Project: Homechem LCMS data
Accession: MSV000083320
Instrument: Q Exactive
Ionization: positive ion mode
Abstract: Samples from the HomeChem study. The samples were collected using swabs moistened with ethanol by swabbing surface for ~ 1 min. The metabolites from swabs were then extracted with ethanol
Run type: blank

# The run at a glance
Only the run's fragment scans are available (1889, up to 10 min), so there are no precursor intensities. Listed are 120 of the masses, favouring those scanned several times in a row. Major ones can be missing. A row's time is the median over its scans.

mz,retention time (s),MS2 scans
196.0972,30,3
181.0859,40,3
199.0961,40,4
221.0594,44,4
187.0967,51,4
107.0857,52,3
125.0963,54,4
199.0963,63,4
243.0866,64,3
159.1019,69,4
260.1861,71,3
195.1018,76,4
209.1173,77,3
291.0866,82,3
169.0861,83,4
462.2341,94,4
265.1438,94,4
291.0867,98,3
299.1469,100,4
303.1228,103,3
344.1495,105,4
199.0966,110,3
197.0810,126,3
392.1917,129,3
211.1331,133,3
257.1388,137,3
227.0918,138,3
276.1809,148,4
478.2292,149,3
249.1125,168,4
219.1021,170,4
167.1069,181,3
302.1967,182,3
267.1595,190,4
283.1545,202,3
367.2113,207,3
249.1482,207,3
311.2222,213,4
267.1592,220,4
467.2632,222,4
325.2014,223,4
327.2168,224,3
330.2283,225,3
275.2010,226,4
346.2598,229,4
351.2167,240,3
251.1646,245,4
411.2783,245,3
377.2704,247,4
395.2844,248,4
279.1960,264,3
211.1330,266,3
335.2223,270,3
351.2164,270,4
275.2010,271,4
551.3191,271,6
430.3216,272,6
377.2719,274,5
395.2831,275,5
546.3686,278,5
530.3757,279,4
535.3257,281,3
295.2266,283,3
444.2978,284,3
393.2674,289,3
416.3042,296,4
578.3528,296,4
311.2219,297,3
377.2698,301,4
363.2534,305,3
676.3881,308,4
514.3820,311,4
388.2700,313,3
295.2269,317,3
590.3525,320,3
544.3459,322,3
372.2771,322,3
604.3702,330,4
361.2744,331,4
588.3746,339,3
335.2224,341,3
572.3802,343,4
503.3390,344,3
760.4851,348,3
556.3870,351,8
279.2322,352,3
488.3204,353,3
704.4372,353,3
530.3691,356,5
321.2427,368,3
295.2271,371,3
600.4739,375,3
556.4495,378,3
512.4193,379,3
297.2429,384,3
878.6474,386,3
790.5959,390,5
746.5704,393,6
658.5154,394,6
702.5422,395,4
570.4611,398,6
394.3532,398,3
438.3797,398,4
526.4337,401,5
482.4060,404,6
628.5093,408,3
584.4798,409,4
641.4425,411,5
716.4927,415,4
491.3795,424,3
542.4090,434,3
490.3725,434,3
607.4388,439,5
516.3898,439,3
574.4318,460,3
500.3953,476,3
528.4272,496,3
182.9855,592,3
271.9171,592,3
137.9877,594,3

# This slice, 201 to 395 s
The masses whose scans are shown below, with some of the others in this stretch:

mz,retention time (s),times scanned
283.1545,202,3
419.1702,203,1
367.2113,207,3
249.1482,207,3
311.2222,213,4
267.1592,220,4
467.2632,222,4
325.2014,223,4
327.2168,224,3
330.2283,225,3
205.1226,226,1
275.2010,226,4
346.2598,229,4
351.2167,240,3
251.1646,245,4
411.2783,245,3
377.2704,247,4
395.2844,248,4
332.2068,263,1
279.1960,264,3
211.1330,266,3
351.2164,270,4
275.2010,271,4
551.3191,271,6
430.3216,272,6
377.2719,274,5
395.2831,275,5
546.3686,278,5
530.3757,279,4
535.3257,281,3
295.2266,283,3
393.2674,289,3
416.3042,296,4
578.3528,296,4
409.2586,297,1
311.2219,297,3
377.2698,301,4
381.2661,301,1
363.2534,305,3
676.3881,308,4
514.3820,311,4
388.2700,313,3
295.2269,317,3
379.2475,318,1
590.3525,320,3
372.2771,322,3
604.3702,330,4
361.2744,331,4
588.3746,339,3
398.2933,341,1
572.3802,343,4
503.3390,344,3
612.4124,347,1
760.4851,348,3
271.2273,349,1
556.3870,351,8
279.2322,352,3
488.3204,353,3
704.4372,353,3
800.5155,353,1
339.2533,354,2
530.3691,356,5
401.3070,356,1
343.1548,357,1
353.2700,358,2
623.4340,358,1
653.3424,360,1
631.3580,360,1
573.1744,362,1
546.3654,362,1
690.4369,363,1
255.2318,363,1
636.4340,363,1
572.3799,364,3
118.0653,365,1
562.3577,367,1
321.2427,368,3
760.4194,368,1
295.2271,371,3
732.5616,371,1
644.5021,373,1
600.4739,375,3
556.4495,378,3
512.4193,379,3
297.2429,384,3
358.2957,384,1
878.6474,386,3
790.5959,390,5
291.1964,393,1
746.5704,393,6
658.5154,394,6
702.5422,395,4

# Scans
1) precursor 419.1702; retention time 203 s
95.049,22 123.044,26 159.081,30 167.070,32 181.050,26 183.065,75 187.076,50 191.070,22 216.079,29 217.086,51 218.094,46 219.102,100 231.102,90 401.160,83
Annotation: C22H27O8+; most likely C22H26O8 as [M+H]+. No structure assigned. Confidence 0.93.
Assigned peaks:
  95.049 C6H7O+
  123.044 C7H7O2+
  159.081 C11H11O+
  167.070 C9H11O3+
  181.050 C9H9O4+
  183.065 C9H11O4+
  187.076 C12H11O2+
  191.070 C11H11O3+
  216.079 C13H12O3+•
  217.086 C13H13O3+
  218.094 C13H14O3+•
  219.102 C13H15O3+
  231.102 C14H15O3+
  401.160 C22H25O7+

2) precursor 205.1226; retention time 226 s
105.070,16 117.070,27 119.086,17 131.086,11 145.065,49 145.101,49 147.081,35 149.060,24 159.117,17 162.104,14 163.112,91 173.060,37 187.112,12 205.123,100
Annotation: Composition C13H17O2+; not identified further. Confidence 1.00.
Assigned peaks:
  105.070 C8H9+
  117.070 C9H9+
  119.086 C9H11+
  131.086 C10H11+
  145.065 C10H9O+
  147.081 C10H11O+
  149.060 C9H9O2+
  159.117 C12H15+
  162.104 C11H14O+•
  163.112 C11H15O+
  187.112 C13H15O+
  205.123 C13H17O2+ (precursor)

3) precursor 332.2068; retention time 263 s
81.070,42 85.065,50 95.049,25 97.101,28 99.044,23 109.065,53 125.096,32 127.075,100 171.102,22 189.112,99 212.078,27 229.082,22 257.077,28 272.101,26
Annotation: C16H30NO6+; most likely C16H26O6 as [M+NH4]+. No structure assigned. Confidence 0.75.
Assigned peaks:
  81.070 C6H9+
  85.065 C5H9O+
  95.049 C6H7O+
  97.101 C7H13+
  99.044 C5H7O2+
  109.065 C7H9O+
  127.075 C7H11O2+
  171.102 C9H15O3+
  189.112 C9H17O4+

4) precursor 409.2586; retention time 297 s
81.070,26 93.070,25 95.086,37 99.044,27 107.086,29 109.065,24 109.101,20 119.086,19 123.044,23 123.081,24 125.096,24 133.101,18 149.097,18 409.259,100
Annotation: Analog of 5-(4-acetyloxy-3-hydroxy-2,5,5,8a-tetramethyl-3,4,4a,6,7,8-hexahydronaphthalen-1-yl)-3-methylpentanoic acid (CC(=O)OC1C(O)C(C)=C(CCC(C)CC(=O)O)C2(C)CCCC(C)(C)C12); mass difference +27.9949, +CO. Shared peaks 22, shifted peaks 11. Likely C23H36O6, observed as [M+H]+. The scaffold is a hypothesis.
Assigned peaks:
  81.070 C6H9+
  93.070 C7H9+
  95.086 C7H11+
  99.044 C5H7O2+
  107.086 C8H11+
  109.065 C7H9O+
  109.101 C8H13+
  119.086 C9H11+
  123.044 C7H7O2+
  409.259 C23H37O6+ (precursor)

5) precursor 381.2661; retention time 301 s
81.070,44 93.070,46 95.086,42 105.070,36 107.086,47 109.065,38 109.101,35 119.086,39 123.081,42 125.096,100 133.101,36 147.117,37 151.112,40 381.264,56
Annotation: Best ion formula, uncertain: C22H37O5+. Confidence 0.64.
Assigned peaks:
  81.070 C6H9+
  93.070 C7H9+
  95.086 C7H11+
  105.070 C8H9+
  107.086 C8H11+
  109.065 C7H9O+
  109.101 C8H13+
  119.086 C9H11+
  151.112 C10H15O+
  381.264 C22H37O5+ (precursor)

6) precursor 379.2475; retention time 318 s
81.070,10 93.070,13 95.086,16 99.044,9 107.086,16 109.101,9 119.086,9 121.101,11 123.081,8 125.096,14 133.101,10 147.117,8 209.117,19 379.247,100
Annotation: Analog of 5-(1,2,4a,5-tetramethyl-7-oxo-3,4,8,8a-tetrahydro-2H-naphthalen-1-yl)-3-methylpentanoic acid (CC1=CC(=O)CC2C1(C)CCC(C)C2(C)CCC(C)CC(=O)O); mass difference +58.0055, +C2H2O2. 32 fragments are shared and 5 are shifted. That gives C22H34O5 ([M+H]+). Treat the relationship as a lead only.
Assigned peaks:
  81.070 C6H9+
  93.070 C7H9+
  95.086 C7H11+
  99.044 C5H7O2+
  107.086 C8H11+
  109.101 C8H13+
  119.086 C9H11+
  209.117 C12H17O3+
  379.247 C22H35O5+ (precursor)

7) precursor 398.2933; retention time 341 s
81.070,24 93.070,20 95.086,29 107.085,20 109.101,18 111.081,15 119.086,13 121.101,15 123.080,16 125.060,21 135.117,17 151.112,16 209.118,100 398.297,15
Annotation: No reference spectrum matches. Formula: undetermined. By mass alone: 151.112 C10H15O+, 135.117 C10H15+, 125.060 C7H9O2+, 119.086 C9H11+, 111.081 C7H11O+, 109.101 C8H13+, 107.085 C8H11+, 95.086 C7H11+, 93.070 C7H9+, 81.070 C6H9+.

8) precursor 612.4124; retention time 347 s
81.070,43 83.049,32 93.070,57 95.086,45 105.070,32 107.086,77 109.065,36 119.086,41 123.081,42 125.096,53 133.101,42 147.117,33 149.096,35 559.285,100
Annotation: C33H58NO9+; most likely C33H54O9 as [M+NH4]+. No structure assigned. Confidence 0.74.
Assigned peaks:
  81.070 C6H9+
  83.049 C5H7O+
  93.070 C7H9+
  95.086 C7H11+
  105.070 C8H9+
  107.086 C8H11+
  109.065 C7H9O+
  119.086 C9H11+

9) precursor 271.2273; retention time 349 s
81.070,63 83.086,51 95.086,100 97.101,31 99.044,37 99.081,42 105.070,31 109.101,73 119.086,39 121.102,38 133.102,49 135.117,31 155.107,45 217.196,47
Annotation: Best ion formula, uncertain: C16H31O3+. Confidence 0.83.
Assigned peaks:
  81.070 C6H9+
  83.086 C6H11+
  95.086 C7H11+
  97.101 C7H13+
  99.044 C5H7O2+
  99.081 C6H11O+
  105.070 C8H9+
  109.101 C8H13+
  119.086 C9H11+
  135.117 C10H15+
  155.107 C9H15O2+
  217.196 C16H25+

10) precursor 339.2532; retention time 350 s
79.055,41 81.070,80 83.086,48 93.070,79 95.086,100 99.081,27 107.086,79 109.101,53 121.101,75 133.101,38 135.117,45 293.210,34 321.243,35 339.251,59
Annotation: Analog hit: FA 18:1;O2 | [M+H-H2O]+ | delta +42.0106 | +C2H2O. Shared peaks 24, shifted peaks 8. Ion formula C20H35O4+. The formula is firmer than the structure.
Assigned peaks:
  79.055 C6H7+
  81.070 C6H9+
  83.086 C6H11+
  93.070 C7H9+
  95.086 C7H11+
  99.081 C6H11O+
  107.086 C8H11+
  109.101 C8H13+
  135.117 C10H15+
  321.243 C20H33O3+
  339.251 C20H35O4+ (precursor)

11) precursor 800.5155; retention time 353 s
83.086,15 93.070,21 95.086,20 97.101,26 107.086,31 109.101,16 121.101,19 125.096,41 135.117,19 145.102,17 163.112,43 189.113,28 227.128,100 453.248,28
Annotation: [M+NH4]+ of C42H70O13; a weak lead is CCC(O)CC1CCC(C(C)C(=O)OC(C)CC2CCC(C(C)C(=O)OC(CC)CC3CCC(C(C)C(=O)OC(C)CC4CCC(C(C)C(=O)O)O4)O3)O2)O1 or something close to it. Confidence 0.50.
Assigned peaks:
  83.086 C6H11+
  93.070 C7H9+
  95.086 C7H11+
  97.101 C7H13+
  107.086 C8H11+
  109.101 C8H13+
  135.117 C10H15+
  163.112 C11H15O+
  189.113 C9H17O4+
  227.128 C12H19O4+
  453.248 C24H37O8+

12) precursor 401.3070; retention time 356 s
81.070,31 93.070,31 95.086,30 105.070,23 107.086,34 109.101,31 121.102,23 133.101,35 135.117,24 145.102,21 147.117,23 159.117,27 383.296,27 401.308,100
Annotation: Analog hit: FA 20:5 ethyl ester | [M+H]+ | delta +70.0419 | +C4H6O. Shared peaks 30, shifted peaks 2. Formula C26H40O3, [M+H]+. The formula is firmer than the structure.
Assigned peaks:
  81.070 C6H9+
  93.070 C7H9+
  95.086 C7H11+
  105.070 C8H9+
  107.086 C8H11+
  109.101 C8H13+
  135.117 C10H15+
  159.117 C12H15+
  401.308 C26H41O3+ (precursor)

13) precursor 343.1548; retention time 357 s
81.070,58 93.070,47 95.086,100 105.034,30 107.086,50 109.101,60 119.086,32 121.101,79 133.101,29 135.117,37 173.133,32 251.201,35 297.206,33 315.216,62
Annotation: Composition C20H23O5+; not identified further. Confidence 0.95.
Assigned peaks:
  81.070 C6H9+
  93.070 C7H9+
  95.086 C7H11+
  105.034 C7H5O+
  107.086 C8H11+
  109.101 C8H13+
  119.086 C9H11+
  135.117 C10H15+
  173.133 C13H17+

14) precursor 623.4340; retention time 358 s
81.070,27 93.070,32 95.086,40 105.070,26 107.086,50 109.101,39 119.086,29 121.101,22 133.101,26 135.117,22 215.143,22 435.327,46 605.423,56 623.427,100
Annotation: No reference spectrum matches. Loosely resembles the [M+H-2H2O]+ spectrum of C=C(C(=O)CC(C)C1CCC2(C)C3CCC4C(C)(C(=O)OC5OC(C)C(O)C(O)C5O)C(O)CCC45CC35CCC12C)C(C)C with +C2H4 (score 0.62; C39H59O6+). Formula candidates: C39H59O6+, score 0.57. Assuming C39H59O6+: fragment formulas: 605.423 C39H57O5+, 435.327 C30H43O2+, 215.143 C15H19O+, 135.117 C10H15+, 119.086 C9H11+, 109.101 C8H13+, 107.086 C8H11+, 105.070 C8H9+, 95.086 C7H11+, 93.070 C7H9+, 81.070 C6H9+. Mass differences fit H2O to 605.423.

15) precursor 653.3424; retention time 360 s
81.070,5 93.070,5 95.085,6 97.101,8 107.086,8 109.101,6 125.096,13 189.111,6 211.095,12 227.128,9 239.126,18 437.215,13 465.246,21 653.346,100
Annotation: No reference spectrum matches. Formula: undetermined. By mass alone: 109.101 C8H13+, 107.086 C8H11+, 97.101 C7H13+, 95.085 C7H11+, 93.070 C7H9+, 81.070 C6H9+.

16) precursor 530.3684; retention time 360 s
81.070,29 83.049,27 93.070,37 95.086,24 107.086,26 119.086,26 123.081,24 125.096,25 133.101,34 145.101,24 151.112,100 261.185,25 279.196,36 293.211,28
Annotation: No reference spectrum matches. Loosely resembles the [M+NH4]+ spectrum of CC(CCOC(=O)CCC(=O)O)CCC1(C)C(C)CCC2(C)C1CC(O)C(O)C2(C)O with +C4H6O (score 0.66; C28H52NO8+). Formula candidates: C28H52NO8+, score 0.68. Assuming C28H52NO8+: peaks explained: 293.211 C18H29O3+, 279.196 C17H27O3+, 261.185 C17H25O2+, 151.112 C10H15O+, 119.086 C9H11+, 107.086 C8H11+, 95.086 C7H11+, 93.070 C7H9+, 83.049 C5H7O+, 81.070 C6H9+.

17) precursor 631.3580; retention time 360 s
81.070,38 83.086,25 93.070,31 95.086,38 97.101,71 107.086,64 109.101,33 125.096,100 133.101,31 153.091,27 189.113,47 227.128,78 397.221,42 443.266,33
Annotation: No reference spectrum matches. Formula: undetermined. By mass alone: 109.101 C8H13+, 107.086 C8H11+, 97.101 C7H13+, 95.086 C7H11+, 93.070 C7H9+, 83.086 C6H11+, 81.070 C6H9+.

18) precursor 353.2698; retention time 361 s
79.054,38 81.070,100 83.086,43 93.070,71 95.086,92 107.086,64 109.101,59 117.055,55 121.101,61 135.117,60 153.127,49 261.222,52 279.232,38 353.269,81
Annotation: A weak lead: MG 18:3, C21H36O4, [M+H]+. Confidence 0.55.
Assigned peaks:
  79.054 C6H7+
  81.070 C6H9+
  83.086 C6H11+
  93.070 C7H9+
  95.086 C7H11+
  107.086 C8H11+
  109.101 C8H13+
  117.055 C5H9O3+
  135.117 C10H15+
  153.127 C10H17O+
  261.222 C18H29O+
  279.232 C18H31O2+
  353.269 C21H37O4+ (precursor)

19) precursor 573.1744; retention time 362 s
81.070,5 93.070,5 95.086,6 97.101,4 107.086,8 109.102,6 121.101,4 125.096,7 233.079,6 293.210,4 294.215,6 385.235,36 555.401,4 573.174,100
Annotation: C30H30NaO10+; most likely C30H30O10 as [M+Na]+. No structure assigned. Another ion of the same compound would help confirm this. Confidence 0.79.
Assigned peaks:
  81.070 C6H9+
  93.070 C7H9+
  95.086 C7H11+
  97.101 C7H13+
  107.086 C8H11+
  109.102 C8H13+
  233.079 C11H14NaO4+
  573.174 C30H30NaO10+ (precursor)

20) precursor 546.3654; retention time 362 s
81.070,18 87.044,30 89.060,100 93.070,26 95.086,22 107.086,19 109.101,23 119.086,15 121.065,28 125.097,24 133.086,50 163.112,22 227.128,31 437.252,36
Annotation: C28H52NO9+; most likely C28H48O9 as [M+NH4]+. No structure assigned. A better scan would help confirm this. Confidence 0.80.
Ranked candidates for C28H48O9 [M+NH4]+:
  CC(C)(C)CC(C)(C)c1ccc(OCCOCCOCCOCCOCCOCCOCC(=O)O)cc1 (in silico), p=16%
  CCCCCCCCc1ccc(OCCOCCOCCOCCOCCOCCOCC(=O)O)cc1, p=4%
  something else, p=80%
Assigned peaks:
  81.070 C6H9+
  87.044 C4H7O2+
  89.060 C4H9O2+
  93.070 C7H9+
  95.086 C7H11+
  107.086 C8H11+
  109.101 C8H13+
  119.086 C9H11+
  121.065 C8H9O+
  163.112 C11H15O+
  227.128 C12H19O4+

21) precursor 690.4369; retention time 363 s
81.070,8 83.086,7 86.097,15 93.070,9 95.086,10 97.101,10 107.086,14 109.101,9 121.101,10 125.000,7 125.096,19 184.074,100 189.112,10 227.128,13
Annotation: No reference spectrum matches. Formula candidates: C42H60NO7+, score 0.35; C35H65NO10P+, score 0.17. By mass alone: 109.101 C8H13+, 107.086 C8H11+, 97.101 C7H13+, 95.086 C7H11+, 93.070 C7H9+, 86.097 C5H12N+, 83.086 C6H11+, 81.070 C6H9+.

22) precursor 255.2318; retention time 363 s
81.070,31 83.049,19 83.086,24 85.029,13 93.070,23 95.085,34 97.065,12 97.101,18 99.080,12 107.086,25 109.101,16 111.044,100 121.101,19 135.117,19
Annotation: Composition C16H31O2+; not identified further. Confidence 1.00.
Assigned peaks:
  81.070 C6H9+
  83.049 C5H7O+
  83.086 C6H11+
  85.029 C4H5O2+
  93.070 C7H9+
  95.085 C7H11+
  97.065 C6H9O+
  97.101 C7H13+
  99.080 C6H11O+
  107.086 C8H11+
  109.101 C8H13+
  135.117 C10H15+

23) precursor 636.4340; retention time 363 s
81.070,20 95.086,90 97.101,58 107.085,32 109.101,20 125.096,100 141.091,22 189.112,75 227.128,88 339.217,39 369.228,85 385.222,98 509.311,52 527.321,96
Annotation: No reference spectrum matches. Formula: undetermined. By mass alone: 141.091 C8H13O2+, 109.101 C8H13+, 107.085 C8H11+, 97.101 C7H13+, 95.086 C7H11+, 81.070 C6H9+.

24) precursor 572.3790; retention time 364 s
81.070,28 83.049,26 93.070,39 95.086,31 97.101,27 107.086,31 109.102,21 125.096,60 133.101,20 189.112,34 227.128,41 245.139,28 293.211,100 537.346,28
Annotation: C30H54NO9+; most likely C30H50O9 as [M+NH4]+. No structure assigned. Confidence 0.81.
Assigned peaks:
  81.070 C6H9+
  83.049 C5H7O+
  93.070 C7H9+
  95.086 C7H11+
  97.101 C7H13+
  107.086 C8H11+
  109.102 C8H13+
  189.112 C9H17O4+
  227.128 C12H19O4+
  245.139 C12H21O5+
  293.211 C18H29O3+

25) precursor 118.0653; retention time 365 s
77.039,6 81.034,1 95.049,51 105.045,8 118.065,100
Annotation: Best ion formula, uncertain: C8H8N+.

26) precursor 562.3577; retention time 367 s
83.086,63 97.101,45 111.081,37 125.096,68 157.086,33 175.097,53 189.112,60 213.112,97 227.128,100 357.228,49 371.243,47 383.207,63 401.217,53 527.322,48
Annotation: Best ion formula, uncertain: C28H52NO10+.
Assigned peaks:
  83.086 C6H11+
  97.101 C7H13+
  111.081 C7H11O+
  157.086 C8H13O3+
  175.097 C8H15O4+
  189.112 C9H17O4+
  213.112 C11H17O4+
  227.128 C12H19O4+
  357.228 C19H33O6+
  371.243 C20H35O6+
  401.217 C20H33O8+
  527.322 C28H47O9+

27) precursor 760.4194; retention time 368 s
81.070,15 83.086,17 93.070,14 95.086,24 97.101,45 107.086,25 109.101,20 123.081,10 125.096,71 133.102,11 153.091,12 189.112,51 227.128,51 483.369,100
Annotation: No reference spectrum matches. Formula: undetermined. By mass alone: 109.101 C8H13+, 107.086 C8H11+, 97.101 C7H13+, 95.086 C7H11+, 93.070 C7H9+, 83.086 C6H11+, 81.070 C6H9+.

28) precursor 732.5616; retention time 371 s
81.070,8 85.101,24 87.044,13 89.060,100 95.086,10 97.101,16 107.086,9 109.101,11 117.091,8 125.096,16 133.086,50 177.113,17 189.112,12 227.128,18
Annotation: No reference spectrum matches. Formula candidates: C40H78NO10+, score 0.79. Assuming C40H78NO10+: fragments: 227.128 C12H19O4+, 189.112 C9H17O4+, 117.091 C6H13O2+, 109.101 C8H13+, 107.086 C8H11+, 97.101 C7H13+, 95.086 C7H11+, 87.044 C4H7O2+, 85.101 C6H13+, 81.070 C6H9+.

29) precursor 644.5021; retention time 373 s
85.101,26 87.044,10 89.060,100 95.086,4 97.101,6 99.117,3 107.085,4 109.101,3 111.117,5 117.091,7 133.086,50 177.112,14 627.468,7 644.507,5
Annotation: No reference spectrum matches. Formula: undetermined. By mass alone: 117.091 C6H13O2+, 97.101 C7H13+, 89.060 C4H9O2+, 87.044 C4H7O2+, 85.101 C6H13+. Possible markers: 89.060 (polyethylene glycol unit).

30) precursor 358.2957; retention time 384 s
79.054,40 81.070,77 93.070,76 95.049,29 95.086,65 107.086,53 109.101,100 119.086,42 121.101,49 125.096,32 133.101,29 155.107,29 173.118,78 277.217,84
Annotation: Best ion formula, uncertain: C20H40NO4+. Confidence 0.72.
Assigned peaks:
  79.054 C6H7+
  81.070 C6H9+
  93.070 C7H9+
  95.049 C6H7O+
  95.086 C7H11+
  107.086 C8H11+
  109.101 C8H13+
  119.086 C9H11+
  155.107 C9H15O2+
  173.118 C9H17O3+
  277.217 C18H29O2+

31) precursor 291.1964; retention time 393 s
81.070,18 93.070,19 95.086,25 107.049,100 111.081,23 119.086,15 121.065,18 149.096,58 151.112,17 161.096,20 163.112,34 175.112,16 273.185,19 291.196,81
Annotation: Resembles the [M+H]+ spectrum of FA 18:4;O (m/z 293.2111); the precursor differs by -H2. (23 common, 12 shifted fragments) Likely C18H26O3, observed as [M+H]+. The scaffold is a hypothesis.
Assigned peaks:
  81.070 C6H9+
  93.070 C7H9+
  95.086 C7H11+
  107.049 C7H7O+
  111.081 C7H11O+
  119.086 C9H11+
  121.065 C8H9O+
  151.112 C10H15O+
  161.096 C11H13O+
  163.112 C11H15O+
  175.112 C12H15O+
  273.185 C18H25O2+
  291.196 C18H27O3+ (precursor)

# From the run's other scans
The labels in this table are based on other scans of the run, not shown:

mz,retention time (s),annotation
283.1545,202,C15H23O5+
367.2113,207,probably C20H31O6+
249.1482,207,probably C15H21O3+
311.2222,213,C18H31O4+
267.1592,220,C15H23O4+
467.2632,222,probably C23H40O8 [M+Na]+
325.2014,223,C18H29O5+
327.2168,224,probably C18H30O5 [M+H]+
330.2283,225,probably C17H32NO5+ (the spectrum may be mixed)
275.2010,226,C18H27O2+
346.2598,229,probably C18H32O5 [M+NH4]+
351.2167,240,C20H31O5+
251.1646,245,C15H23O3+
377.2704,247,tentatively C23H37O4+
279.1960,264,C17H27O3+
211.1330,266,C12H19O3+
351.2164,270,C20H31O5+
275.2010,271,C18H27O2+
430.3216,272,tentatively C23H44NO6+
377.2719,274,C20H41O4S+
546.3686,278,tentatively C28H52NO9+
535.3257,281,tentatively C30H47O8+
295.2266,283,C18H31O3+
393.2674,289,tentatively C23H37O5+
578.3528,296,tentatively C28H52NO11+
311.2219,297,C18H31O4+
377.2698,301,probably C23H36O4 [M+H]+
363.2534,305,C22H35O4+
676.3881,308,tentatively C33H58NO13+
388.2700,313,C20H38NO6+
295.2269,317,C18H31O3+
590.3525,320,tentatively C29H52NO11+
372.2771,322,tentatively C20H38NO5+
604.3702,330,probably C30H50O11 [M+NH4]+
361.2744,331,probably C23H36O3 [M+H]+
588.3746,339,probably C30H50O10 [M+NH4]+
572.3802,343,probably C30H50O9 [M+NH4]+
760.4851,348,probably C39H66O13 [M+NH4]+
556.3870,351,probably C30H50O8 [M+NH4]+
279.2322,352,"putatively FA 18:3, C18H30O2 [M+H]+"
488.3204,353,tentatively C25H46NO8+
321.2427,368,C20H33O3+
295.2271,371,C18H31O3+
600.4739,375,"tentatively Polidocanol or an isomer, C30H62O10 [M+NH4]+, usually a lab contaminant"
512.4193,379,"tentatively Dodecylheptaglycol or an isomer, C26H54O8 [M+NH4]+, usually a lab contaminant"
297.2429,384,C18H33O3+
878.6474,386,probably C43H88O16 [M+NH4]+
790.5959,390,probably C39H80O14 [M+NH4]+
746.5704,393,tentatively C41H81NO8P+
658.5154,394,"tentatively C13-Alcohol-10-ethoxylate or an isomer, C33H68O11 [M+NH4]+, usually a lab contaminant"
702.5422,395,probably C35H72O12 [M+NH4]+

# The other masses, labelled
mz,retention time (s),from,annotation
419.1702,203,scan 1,probably C22H26O8 [M+H]+
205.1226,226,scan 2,C13H17O2+
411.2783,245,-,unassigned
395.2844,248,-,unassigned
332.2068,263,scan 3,probably C16H26O6 [M+NH4]+
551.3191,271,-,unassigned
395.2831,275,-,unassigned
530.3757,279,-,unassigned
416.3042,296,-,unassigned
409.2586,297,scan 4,probably C23H36O6 [M+H]+
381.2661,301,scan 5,tentatively C22H37O5+
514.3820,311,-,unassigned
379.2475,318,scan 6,probably C22H34O5 [M+H]+
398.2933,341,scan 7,unassigned
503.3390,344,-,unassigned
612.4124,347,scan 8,probably C33H54O9 [M+NH4]+
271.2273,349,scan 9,tentatively C16H31O3+
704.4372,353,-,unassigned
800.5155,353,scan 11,"tentatively CCC(O)CC1CCC(C(C)C(=O)OC(C)CC2CCC(C(C)C(=O)OC(CC)CC3CCC(C(C)C(=O)OC(C)CC4CCC(C(C)C(=O)O)O4)O3)O2)O1 or an isomer, C42H70O13 [M+NH4]+"
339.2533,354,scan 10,C20H35O4+
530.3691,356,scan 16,unassigned
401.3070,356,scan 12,probably C26H40O3 [M+H]+
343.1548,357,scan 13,C20H23O5+
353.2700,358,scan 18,"tentatively MG 18:3, C21H36O4 [M+H]+"
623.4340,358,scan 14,unassigned
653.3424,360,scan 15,unassigned
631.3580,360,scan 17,unassigned
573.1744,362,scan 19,probably C30H30O10 [M+Na]+
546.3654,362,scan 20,probably C28H48O9 [M+NH4]+
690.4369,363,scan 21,unassigned
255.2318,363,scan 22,C16H31O2+
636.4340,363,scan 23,unassigned
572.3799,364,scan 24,probably C30H50O9 [M+NH4]+
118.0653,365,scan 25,tentatively C8H8N+
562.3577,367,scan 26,tentatively C28H52NO10+
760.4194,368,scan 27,unassigned
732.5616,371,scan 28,unassigned
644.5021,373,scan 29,unassigned
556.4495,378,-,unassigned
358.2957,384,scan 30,tentatively C20H40NO4+
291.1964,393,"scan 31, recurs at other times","probably C18H26O3 [M+H]+ (perhaps background, or a peak's tail)"